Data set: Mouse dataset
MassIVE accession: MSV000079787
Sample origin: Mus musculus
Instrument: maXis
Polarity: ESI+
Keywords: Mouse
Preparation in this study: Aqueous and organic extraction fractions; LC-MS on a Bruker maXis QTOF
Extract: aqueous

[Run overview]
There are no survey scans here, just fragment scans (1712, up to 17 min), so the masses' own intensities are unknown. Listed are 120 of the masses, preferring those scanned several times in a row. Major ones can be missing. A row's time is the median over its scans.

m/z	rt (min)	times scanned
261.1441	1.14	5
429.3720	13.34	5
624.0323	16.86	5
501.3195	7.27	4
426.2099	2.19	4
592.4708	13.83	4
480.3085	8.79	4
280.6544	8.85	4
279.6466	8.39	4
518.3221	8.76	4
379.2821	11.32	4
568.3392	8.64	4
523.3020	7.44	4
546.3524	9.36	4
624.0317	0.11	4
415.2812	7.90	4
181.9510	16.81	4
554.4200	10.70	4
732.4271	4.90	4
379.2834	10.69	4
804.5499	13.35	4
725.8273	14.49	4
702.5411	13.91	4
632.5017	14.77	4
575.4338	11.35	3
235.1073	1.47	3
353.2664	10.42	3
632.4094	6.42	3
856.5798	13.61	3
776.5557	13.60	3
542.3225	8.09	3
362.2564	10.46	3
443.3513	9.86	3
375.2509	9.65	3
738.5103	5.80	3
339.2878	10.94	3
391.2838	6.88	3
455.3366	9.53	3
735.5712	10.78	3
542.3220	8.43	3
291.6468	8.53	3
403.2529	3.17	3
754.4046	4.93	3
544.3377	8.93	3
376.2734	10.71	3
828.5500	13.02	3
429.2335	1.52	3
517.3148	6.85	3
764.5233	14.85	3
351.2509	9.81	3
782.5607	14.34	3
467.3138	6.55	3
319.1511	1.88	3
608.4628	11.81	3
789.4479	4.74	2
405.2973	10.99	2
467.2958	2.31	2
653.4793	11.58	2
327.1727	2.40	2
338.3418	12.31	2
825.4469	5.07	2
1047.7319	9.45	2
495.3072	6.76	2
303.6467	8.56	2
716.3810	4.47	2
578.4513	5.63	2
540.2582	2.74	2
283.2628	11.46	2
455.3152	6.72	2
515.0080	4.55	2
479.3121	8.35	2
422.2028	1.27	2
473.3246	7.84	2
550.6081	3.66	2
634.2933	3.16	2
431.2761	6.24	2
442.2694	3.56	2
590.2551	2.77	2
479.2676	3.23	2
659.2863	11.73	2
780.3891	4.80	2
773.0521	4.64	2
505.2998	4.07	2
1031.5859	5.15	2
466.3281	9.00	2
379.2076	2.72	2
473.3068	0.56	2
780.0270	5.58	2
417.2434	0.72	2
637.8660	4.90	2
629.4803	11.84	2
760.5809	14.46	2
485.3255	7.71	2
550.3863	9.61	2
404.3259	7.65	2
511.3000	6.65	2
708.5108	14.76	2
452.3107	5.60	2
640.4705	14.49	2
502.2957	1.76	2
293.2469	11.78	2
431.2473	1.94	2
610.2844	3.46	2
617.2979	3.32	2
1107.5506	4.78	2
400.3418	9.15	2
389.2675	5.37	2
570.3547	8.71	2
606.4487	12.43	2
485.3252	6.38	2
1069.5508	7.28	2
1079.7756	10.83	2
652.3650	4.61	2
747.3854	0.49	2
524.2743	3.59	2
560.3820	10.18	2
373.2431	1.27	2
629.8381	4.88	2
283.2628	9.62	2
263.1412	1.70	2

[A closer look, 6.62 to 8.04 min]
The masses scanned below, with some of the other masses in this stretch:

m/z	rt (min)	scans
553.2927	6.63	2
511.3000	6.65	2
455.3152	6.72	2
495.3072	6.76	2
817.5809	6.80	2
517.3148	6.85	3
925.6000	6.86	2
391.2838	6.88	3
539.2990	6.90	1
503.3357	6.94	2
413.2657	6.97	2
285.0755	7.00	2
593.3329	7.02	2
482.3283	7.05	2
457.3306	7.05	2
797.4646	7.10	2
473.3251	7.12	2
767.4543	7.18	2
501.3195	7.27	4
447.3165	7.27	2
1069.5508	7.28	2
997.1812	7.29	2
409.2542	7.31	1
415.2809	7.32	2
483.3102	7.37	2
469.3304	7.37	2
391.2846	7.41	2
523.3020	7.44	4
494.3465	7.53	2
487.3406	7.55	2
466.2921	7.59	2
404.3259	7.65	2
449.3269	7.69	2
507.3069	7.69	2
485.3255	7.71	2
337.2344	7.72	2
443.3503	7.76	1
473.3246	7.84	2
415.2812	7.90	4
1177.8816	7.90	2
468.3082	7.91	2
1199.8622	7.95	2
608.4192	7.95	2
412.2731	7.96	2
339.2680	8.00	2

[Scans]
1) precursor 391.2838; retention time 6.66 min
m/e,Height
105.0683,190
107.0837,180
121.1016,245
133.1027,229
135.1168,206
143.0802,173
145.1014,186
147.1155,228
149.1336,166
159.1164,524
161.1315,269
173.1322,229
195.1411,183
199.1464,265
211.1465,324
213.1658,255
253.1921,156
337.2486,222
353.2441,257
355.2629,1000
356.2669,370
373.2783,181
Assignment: Precursor loses 2 H2O to 355.2629. Composition C24H39O4+; not identified further. A better scan would help confirm this.

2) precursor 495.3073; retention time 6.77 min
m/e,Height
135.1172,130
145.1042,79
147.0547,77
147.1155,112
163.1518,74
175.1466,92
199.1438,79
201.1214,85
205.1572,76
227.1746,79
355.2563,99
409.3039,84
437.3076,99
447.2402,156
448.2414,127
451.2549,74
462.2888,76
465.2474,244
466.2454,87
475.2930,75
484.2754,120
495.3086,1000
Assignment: Small ions: 135.1172 C10H15+.

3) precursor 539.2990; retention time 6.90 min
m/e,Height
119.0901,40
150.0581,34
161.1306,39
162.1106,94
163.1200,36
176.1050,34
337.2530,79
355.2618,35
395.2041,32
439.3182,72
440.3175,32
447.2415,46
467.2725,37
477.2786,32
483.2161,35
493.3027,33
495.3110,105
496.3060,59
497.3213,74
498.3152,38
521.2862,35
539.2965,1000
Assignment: Precursor loses H2O to 521.2862, CO2 to 495.3110. Tentative composition C30H44NaO7+. A better scan would help confirm this.

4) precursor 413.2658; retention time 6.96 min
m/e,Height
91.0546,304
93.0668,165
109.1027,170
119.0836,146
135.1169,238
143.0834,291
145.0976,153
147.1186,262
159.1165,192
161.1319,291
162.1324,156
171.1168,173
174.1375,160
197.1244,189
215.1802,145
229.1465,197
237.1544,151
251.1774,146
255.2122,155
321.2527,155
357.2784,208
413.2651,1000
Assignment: Assigned product ions: 255.2122 C19H27+, 171.1168 C13H15+, 161.1319 C12H17+, 159.1165 C12H15+, 135.1169 C10H15+, 91.0546 C7H7+. Tentative composition C24H38NaO4+. Estimated probability 0.66. Class: Steroids and steroid derivatives.
Possible structures for C24H38O4 [M+Na]+ (probability):
  Apocholic acid, CC(CCC(=O)O)C1CCC2=C3CCC4CC(O)CCC4(C)C3CC(O)C21C, p=11%
  not listed, p=89%

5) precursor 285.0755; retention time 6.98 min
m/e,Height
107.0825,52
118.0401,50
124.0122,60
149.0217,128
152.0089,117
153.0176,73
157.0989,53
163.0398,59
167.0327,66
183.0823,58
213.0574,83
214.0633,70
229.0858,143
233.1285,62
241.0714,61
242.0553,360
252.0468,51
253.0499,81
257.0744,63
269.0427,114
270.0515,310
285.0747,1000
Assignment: Precursor loses CH4O to 253.0499. Composition C16H13O5+; not identified further. A better scan would help confirm this.

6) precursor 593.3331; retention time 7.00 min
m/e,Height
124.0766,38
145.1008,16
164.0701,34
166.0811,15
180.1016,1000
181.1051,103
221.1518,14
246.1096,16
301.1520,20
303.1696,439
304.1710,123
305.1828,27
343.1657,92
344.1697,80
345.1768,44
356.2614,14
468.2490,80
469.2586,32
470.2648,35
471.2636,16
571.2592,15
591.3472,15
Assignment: [M+H]+ of C33H44N4O6; best candidate, uncertain: Urobilinogen, CCC1=C(C)C(Cc2[nH]c(Cc3[nH]c(CC4NC(=O)C(C)=C4CC)c(C)c3CCC(=O)O)c(CCC(=O)O)c2C)NC1=O. Estimated probability 0.64. Class: Tetrapyrroles and derivatives.
Possible structures for C33H44N4O6 [M+H]+ (probability):
  Urobilinogen, CCC1=C(C)C(Cc2[nH]c(Cc3[nH]c(CC4NC(=O)C(C)=C4CC)c(C)c3CCC(=O)O)c(CCC(=O)O)c2C)NC1=O, p=64%
  CCC1=C(C)C(Cc2[nH]c(Cc3[nH]c(CC4NC(=O)C(CC)=C4C)c(C)c3CCC(=O)O)c(CCC(=O)O)c2C)NC1=O, p=6%
  not listed, p=30%

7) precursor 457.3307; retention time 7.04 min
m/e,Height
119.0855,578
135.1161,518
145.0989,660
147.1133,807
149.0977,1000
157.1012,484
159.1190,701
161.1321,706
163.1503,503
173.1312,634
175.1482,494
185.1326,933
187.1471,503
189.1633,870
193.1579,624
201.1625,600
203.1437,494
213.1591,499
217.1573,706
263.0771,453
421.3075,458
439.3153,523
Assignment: Precursor loses 2 H2O to 421.3075. Composition C29H45O4+; not identified further. Estimated probability 0.96.
Possible structures for C29H44O4 [M+H]+ (probability):
  CC(C)=CCCC1=C2C(CC3(C)C2CC(O)C2C4(C)CCC(O)C(C)C4CCC23C)OC1=O, p=23%
  not listed, p=77%

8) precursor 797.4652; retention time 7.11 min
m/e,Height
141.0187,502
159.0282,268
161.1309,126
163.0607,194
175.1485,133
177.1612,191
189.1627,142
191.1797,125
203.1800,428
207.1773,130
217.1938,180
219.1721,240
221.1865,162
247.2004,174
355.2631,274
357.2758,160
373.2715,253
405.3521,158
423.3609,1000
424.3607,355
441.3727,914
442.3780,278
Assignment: Tentatively Soyasaponin III, CC1(C)CC(O)C2(C)CCC3(C)C(=CCC4C5(C)CCC(OC6OC(C(=O)O)C(O)C(O)C6OC6OC(CO)C(O)C(O)C6O)C(C)(CO)C5CCC43C)C2C1 or a related isomer (C42H68O14, [M+H]+). Estimated probability 0.67. Class: Prenol lipids.

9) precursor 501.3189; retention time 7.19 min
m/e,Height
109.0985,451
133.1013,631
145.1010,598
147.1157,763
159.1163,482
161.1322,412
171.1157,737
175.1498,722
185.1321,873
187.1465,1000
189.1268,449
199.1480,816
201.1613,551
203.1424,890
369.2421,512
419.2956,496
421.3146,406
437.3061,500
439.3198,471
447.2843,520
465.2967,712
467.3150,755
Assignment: Precursor loses 2 H2O to 465.2967. C30H45O6+; most likely C30H44O6 as [M+H]+. No structure assigned. Estimated probability 0.71.

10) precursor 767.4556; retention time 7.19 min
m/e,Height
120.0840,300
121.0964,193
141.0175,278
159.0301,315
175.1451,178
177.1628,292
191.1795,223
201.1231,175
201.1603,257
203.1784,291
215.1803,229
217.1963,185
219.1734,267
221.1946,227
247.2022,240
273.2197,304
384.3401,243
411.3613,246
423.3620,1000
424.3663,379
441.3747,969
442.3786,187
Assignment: Tentatively Soyasaponin IV, CC1(C)CC(O)C2(C)CCC3(C)C(=CCC4C5(C)CCC(OC6OC(C(=O)O)C(O)C(O)C6OC6OCC(O)C(O)C6O)C(C)(CO)C5CCC43C)C2C1 or a related isomer (C41H66O13, [M+H]+). Estimated probability 0.53.

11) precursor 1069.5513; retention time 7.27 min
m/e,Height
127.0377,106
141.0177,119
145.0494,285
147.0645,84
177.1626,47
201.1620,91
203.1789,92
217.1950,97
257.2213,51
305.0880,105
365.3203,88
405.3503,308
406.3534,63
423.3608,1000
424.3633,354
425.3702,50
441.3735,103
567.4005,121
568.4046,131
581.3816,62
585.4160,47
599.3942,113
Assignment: Likely Soyasaponin bg, CC1=C(O)C(=O)CC(OC2CC(C)(C)CC3C4=CCC5C6(C)CCC(OC7OC(C(=O)O)C(O)C(O)C7OC7OC(CO)C(O)C(O)C7OC7OC(C)C(O)C(O)C7O)C(C)(CO)C6CCC5(C)C4(C)CCC23C)O1 or a close isomer (C54H84O21, [M+H]+). Estimated probability 0.71.

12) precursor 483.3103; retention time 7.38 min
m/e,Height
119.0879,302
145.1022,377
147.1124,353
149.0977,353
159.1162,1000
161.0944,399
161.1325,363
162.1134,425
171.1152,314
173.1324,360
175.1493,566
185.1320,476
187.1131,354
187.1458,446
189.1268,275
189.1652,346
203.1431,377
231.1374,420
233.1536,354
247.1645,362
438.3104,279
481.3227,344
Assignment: Tentative composition C30H43O5+. Another ion of the same compound would help confirm this. Estimated probability 0.87.

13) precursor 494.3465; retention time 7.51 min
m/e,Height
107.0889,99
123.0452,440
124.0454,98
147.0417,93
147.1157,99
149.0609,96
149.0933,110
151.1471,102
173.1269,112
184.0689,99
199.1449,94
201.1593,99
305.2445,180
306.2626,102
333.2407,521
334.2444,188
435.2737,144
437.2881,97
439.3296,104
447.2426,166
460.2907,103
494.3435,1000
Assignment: Precursor loses C3H9N to 435.2737. Tentative composition C28H48NO6+. A better scan would help confirm this.

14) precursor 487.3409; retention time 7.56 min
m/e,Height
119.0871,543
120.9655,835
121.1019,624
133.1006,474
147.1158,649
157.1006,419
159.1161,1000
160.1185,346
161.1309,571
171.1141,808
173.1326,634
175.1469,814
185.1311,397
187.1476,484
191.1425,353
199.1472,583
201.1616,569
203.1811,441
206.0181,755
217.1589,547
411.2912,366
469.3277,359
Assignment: Fragments: 199.1472 C15H19+, 175.1469 C13H19+, 173.1326 C13H17+, 159.1161 C12H15+, 147.1158 C11H15+, 121.1019 C9H13+. C30H47O5+; most likely C30H46O5 as [M+H]+. No structure assigned. Estimated probability 0.82.

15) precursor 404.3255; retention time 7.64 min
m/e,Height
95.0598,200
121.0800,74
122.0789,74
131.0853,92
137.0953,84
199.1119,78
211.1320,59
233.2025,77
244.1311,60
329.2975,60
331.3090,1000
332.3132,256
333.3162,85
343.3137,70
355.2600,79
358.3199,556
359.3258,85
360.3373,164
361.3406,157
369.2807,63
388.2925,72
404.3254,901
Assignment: Precursor loses CO2 to 360.3373, CH2O2 to 358.3199. C24H42N3O2+; most likely C24H41N3O2 as [M+H]+. No structure assigned. Estimated probability 0.90. Class: Carboxylic acids and derivatives. A better scan would help confirm this.
Possible structures for C24H41N3O2 [M+H]+ (probability):
  CCCCCCCCC=CCCCCCCCC1NC(C(=O)O)Cc2[nH]cnc21 (in silico), p=18%
  not listed, p=82%

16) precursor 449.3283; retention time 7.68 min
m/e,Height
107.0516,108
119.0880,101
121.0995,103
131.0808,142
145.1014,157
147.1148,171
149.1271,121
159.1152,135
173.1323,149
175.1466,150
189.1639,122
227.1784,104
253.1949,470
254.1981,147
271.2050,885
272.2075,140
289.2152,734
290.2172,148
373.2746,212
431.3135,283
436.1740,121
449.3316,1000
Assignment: Small ions: 173.1323 C13H17+, 145.1014 C11H13+, 131.0808 C5H11N2O2+.

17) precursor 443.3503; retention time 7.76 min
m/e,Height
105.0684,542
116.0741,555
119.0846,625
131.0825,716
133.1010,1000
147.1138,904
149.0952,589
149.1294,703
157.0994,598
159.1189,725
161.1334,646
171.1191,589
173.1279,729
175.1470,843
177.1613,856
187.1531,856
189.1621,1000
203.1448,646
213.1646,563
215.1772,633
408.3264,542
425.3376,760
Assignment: Precursor loses H2O to 425.3376. Fragment formulas: 175.1470 C13H19+, 161.1334 C12H17+, 133.1010 C10H13+. Composition C29H47O3+; not identified further. Much of the strong signal is not assigned to this ion.

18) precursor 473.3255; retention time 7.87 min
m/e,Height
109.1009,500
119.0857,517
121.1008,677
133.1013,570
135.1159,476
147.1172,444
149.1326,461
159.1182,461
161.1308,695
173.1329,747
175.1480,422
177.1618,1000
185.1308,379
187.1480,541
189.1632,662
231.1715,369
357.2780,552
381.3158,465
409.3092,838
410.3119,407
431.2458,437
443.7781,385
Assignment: Precursor loses CH2O2 + H2O to 409.3092. C29H45O5+; most likely C29H44O5 as [M+H]+. No structure assigned. Estimated probability 0.94. Class: Prenol lipids.

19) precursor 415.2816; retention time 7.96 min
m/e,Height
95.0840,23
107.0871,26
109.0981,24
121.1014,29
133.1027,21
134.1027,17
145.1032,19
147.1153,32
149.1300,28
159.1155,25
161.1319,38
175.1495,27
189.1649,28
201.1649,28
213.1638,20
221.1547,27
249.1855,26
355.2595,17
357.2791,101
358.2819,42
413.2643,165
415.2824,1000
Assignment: Precursor loses C2H4O2 to 355.2595. Composition C24H40NaO4+; not identified further. Estimated probability 1.00.

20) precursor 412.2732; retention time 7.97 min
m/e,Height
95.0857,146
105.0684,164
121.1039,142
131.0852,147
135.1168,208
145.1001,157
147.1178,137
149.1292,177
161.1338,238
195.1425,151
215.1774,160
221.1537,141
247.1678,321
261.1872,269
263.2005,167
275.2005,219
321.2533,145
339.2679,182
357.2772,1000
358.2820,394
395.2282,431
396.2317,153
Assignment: Small ions: 147.1178 C11H15+, 135.1168 C10H15+, 131.0852 C10H11+, 95.0857 C7H11+.

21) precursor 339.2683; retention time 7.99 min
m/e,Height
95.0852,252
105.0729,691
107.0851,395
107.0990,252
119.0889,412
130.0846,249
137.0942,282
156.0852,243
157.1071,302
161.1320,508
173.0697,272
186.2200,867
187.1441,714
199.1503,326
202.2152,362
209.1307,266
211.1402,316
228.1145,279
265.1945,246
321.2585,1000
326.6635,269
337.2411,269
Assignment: Precursor loses H2O to 321.2585. Tentative composition C24H35O+. Much of the strong signal is not assigned to this ion.

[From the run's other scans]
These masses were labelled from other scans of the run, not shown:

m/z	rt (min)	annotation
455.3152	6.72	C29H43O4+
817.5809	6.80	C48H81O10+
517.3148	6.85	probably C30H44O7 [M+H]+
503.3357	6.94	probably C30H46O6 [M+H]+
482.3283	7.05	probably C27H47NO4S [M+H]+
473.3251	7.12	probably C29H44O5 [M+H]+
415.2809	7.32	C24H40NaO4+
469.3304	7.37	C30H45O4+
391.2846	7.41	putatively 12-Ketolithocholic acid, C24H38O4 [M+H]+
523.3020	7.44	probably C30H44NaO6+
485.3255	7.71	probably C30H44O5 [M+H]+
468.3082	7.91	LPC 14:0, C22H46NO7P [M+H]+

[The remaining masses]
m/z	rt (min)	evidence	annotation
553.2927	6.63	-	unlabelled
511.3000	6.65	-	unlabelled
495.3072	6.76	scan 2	unlabelled
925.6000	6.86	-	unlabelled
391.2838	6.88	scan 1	probably C24H39O4+
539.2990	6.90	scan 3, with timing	probably [M+Na]+ of the molecule that gives 517.3148 (C30H44O7)
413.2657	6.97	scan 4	tentatively C24H38NaO4+
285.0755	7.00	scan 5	probably C16H13O5+
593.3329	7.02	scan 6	tentatively Urobilinogen, C33H44N4O6 [M+H]+
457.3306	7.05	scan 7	C29H45O4+
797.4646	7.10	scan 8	tentatively Soyasaponin III or an isomer, C42H68O14 [M+H]+
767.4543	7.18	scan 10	tentatively Soyasaponin IV or an isomer, C41H66O13 [M+H]+
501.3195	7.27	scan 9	probably C30H44O6 [M+H]+
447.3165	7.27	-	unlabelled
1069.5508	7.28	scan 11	likely Soyasaponin bg or an isomer, C54H84O21 [M+H]+
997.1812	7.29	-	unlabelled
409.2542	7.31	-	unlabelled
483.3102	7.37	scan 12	tentatively C30H43O5+
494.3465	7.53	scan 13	tentatively C28H48NO6+
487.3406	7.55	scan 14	probably C30H46O5 [M+H]+
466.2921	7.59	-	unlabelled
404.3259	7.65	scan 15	probably C24H41N3O2 [M+H]+
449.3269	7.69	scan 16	unlabelled
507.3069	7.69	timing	probably [M+Na]+ of the molecule that gives 485.3255 (C30H44O5)
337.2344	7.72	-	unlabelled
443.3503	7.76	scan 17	probably C29H47O3+ (the spectrum may be mixed)
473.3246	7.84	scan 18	probably C29H44O5 [M+H]+
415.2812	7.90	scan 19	C24H40NaO4+
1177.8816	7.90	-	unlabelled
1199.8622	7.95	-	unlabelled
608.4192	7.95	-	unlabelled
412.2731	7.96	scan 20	unlabelled
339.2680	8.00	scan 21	tentatively C24H35O+ (the spectrum may be mixed)

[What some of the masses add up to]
- At 6.85 min, 2 masses probably come from one molecule, C30H44O7: 517.3148 [M+H]+ and 539.2990 [M+Na]+.
- At 7.71 min, 2 masses probably come from one molecule, C30H44O5: 485.3255 [M+H]+ and 507.3069 [M+Na]+.